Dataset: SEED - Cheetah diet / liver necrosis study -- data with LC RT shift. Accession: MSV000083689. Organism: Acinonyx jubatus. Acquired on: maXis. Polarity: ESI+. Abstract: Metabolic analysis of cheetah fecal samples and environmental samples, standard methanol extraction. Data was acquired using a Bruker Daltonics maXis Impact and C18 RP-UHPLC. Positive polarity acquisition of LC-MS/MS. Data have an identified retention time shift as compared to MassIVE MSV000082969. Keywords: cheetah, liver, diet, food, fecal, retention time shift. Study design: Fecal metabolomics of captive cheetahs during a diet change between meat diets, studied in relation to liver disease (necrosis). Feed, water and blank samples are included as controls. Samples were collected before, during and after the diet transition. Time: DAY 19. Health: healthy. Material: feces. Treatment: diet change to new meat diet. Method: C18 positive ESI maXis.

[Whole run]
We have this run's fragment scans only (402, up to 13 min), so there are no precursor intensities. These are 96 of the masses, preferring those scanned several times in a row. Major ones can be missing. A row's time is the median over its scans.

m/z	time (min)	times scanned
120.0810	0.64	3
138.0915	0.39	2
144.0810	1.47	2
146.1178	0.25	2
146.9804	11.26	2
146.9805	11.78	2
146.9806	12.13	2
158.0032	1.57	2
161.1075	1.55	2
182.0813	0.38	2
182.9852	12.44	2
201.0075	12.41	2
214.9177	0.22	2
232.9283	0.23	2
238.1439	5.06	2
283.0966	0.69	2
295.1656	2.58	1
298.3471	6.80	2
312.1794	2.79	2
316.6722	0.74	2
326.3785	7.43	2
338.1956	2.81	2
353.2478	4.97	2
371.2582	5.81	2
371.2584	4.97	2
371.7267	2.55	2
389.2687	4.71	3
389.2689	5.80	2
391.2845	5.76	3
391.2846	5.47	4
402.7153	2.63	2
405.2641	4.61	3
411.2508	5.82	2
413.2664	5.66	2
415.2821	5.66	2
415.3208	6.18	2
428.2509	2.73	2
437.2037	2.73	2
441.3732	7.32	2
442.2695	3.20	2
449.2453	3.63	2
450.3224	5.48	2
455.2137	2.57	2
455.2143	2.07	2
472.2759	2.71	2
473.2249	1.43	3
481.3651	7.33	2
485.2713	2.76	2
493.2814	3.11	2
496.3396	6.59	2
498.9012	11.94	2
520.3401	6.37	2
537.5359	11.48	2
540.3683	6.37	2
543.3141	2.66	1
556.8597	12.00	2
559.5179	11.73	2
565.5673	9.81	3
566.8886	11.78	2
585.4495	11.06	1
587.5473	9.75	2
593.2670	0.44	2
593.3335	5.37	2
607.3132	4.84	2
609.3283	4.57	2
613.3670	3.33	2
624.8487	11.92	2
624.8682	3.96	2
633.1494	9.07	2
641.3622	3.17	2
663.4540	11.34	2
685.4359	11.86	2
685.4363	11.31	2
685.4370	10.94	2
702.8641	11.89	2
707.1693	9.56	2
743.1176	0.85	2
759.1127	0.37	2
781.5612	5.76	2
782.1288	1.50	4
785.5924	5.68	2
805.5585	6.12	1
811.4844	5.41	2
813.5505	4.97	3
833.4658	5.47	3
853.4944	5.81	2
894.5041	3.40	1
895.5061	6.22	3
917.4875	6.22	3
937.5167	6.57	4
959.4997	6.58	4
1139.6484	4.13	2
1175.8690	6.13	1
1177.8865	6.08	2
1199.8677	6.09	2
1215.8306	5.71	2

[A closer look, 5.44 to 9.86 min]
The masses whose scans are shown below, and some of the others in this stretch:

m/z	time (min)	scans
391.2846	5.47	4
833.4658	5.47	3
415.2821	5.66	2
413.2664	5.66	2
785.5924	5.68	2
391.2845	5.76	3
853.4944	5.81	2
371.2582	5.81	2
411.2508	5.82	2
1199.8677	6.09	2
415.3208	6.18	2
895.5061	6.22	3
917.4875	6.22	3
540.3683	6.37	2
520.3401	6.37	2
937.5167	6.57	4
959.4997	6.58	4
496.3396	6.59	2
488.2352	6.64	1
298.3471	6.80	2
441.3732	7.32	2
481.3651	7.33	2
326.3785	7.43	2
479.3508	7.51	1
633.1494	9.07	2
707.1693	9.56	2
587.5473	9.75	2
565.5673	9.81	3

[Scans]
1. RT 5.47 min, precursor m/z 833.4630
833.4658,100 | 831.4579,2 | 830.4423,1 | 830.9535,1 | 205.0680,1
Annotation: Ion formula probably C43H70NaO14+. This scan alone may not settle the call.

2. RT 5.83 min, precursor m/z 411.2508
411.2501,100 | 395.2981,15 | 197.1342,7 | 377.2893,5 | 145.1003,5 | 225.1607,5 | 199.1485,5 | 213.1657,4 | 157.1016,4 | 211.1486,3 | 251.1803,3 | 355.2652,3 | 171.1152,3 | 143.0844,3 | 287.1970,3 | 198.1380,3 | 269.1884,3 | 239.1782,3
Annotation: Ion formula probably C24H36NaO4+. (p = 0.84).
Candidates for C24H36O4 [M+Na]+, with the chance of each: Bolandiol dipropionate, CCC(=O)OC1C=C2CCC3C(CCC4(C)C(OC(=O)CC)CCC34)C2CC1 (0.27); C=CC1(C)CCC2C(=CCC3C(C)(COC(C)=O)CC(OC(C)=O)CC23C)C1 (0.03); none of these (0.70)
Peaks: 411.2501 C24H36NaO4+ precursor; 269.1884 C17H26NaO+; 251.1803 C19H23+; 211.1486 C16H19+; 199.1485 C15H19+; 157.1016 C12H13+; 145.1003 C11H13+

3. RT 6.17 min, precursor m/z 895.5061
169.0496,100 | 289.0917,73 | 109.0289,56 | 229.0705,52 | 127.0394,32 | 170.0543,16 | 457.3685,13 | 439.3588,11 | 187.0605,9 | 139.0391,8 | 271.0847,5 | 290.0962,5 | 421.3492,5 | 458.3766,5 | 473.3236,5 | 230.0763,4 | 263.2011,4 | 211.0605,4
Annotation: Ion C47H75O16+, likely [M+H]+ of C47H74O16; structure open. (p = 0.80). Class: Prenol lipids.
Peaks: 457.3685 C30H49O3+; 439.3588 C30H47O2+; 289.0917 C12H17O8+; 263.2011 C17H27O2+; 229.0705 C10H13O6+; 211.0605 C10H11O5+; 187.0605 C8H11O5+; 169.0496 C8H9O4+; 139.0391 C7H7O3+; 127.0394 C6H7O3+; 109.0289 C6H5O2+

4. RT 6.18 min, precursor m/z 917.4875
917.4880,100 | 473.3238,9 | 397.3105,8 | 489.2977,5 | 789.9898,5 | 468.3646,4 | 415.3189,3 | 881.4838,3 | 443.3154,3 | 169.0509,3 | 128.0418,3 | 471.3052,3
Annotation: Elutes with scan 3, and the two masses fit one molecule, C47H74O16, as [M+H]+ there and [M+Na]+ here. So this ion is probably C47H74NaO16+.
Peaks: 917.4880 C47H74NaO16+ precursor; 489.2977 C30H42NaO4+; 473.3238 C27H46NaO5+; 471.3052 C36H39+; 443.3154 C28H43O4+; 415.3189 C25H44NaO3+; 397.3105 C27H41O2+

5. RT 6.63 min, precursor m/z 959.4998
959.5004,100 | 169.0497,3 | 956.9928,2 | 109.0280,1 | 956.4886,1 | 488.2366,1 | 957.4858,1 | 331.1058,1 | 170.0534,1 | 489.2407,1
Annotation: Ion C49H76NaO17+, likely [M+Na]+ of C49H76O17; structure open. This ion alone may not settle the call. (p = 0.89).
Peaks: 959.5004 C49H76NaO17+ precursor; 169.0497 C8H9O4+; 109.0280 C6H5O2+

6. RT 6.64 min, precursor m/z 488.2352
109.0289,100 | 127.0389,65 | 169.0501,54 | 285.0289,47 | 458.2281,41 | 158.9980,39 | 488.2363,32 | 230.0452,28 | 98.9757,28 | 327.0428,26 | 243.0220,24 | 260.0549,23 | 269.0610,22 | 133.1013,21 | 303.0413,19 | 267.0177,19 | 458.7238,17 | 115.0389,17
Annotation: Fragments with one fitting formula: 133.1013 C10H13+, 127.0389 C6H7O3+, 115.0389 C5H7O3+, 109.0289 C6H5O2+.

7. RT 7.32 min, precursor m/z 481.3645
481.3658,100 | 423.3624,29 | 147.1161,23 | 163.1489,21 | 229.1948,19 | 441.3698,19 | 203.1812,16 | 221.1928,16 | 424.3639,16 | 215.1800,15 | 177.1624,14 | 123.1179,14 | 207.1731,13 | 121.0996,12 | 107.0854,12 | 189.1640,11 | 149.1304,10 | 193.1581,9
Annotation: Ion C30H50NaO3+, likely [M+Na]+ of C30H50O3; structure open. (p = 0.83).
Peaks: 481.3658 C30H50NaO3+ precursor; 423.3624 C30H47O+; 229.1948 C17H25+; 215.1800 C16H23+; 207.1731 C12H24NaO+; 193.1581 C13H21O+; 189.1640 C14H21+; 163.1489 C12H19+; 147.1161 C11H15+; 123.1179 C9H15+; 107.0854 C8H11+

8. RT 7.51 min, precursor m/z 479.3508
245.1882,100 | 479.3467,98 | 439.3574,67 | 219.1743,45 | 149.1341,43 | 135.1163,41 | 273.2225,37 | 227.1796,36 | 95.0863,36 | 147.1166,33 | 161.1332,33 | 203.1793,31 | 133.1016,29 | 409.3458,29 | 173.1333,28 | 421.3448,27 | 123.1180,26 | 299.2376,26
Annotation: Fragments with one fitting formula: 173.1333 C13H17+, 161.1332 C12H17+, 147.1166 C11H15+, 135.1163 C10H15+, 133.1016 C10H13+.

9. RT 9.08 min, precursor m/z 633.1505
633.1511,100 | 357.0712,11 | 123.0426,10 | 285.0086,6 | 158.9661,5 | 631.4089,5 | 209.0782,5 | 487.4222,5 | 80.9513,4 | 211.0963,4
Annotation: Reads as siloxane background ion. This scan alone may not settle the call. (p = 0.93)

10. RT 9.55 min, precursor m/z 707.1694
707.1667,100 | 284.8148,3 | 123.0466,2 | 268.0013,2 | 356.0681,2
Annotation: Reads as siloxane background ion. This scan alone may not settle the call. (p = 0.93)

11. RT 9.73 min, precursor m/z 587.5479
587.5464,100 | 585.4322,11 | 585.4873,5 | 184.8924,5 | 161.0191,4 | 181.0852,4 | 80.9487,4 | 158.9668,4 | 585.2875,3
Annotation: The ion is C36H72N2NaO2+. This ion alone may not settle the call.

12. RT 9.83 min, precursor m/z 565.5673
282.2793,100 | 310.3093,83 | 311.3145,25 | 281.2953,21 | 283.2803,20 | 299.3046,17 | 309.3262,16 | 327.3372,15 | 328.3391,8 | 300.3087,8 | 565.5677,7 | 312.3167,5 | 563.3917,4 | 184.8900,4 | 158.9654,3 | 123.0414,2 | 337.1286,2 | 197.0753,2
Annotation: Likely N-[2-(hexadecanoylamino)ethyl]octadecanamide, CCCCCCCCCCCCCCCCCC(=O)NCCNC(=O)CCCCCCCCCCCCCCC or a close isomer (C36H72N2O2, [M+H]+). (p = 0.73). Class: Fatty Acyls.
Peaks: 565.5677 C36H73N2O2+ precursor; 327.3372 C20H43N2O+; 309.3262 C20H41N2+; 282.2793 C18H36NO+; 281.2953 C18H37N2+

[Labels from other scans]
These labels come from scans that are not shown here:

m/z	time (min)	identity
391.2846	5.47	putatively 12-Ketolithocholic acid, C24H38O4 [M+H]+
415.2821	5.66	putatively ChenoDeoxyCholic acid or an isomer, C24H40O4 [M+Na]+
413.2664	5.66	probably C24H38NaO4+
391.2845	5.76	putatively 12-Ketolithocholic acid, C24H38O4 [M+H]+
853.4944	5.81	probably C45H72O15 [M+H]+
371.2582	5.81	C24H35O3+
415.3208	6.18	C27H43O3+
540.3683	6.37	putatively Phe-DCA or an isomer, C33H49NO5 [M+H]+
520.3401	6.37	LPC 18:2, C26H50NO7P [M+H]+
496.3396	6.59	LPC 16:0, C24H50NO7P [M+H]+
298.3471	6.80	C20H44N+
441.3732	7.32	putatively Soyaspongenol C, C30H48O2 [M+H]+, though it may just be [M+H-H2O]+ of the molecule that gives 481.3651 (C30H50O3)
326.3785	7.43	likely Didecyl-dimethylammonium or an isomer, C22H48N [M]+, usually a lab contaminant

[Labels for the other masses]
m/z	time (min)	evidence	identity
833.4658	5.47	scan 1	tentatively C43H70NaO14+
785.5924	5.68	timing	probably [2M+H]+ of the molecule that gives 415.2821 (putatively ChenoDeoxyCholic acid or an isomer)
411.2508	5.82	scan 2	tentatively C24H36NaO4+
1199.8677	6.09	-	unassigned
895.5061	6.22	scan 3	probably C47H74O16 [M+H]+
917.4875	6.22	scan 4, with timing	probably [M+Na]+ of the molecule that gives 895.5061 (C47H74O16)
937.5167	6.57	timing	probably [M+H]+ of the molecule that gives 959.4997 (C49H76O17)
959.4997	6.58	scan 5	probably C49H76O17 [M+Na]+
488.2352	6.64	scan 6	unassigned
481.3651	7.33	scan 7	probably C30H50O3 [M+Na]+
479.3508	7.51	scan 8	unassigned
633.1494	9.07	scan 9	probably a siloxane background ion
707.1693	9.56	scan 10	probably a siloxane background ion
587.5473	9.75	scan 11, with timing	probably [M+Na]+ of the molecule that gives 565.5673 (likely N-[2-(hexadecanoylamino)ethyl]octadecanamide or an isomer), usually a lab contaminant
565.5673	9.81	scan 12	likely N-[2-(hexadecanoylamino)ethyl]octadecanamide or an isomer, C36H72N2O2 [M+H]+, usually a lab contaminant

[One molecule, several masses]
- At 5.66 min, 2 masses probably come from one molecule, putatively ChenoDeoxyCholic acid or an isomer (C24H40O4): 415.2821 [M+Na]+ and 785.5924 [2M+H]+.
- At 6.22 min, 2 masses probably come from one molecule, C47H74O16: 895.5061 [M+H]+ and 917.4875 [M+Na]+.
- At 6.58 min, 2 masses probably come from one molecule, C49H76O17: 959.4997 [M+Na]+ and 937.5167 [M+H]+.
- At 9.81 min, 2 masses probably come from one molecule, likely N-[2-(hexadecanoylamino)ethyl]octadecanamide or an isomer (C36H72N2O2), usually a lab contaminant: 565.5673 [M+H]+ and 587.5473 [M+Na]+.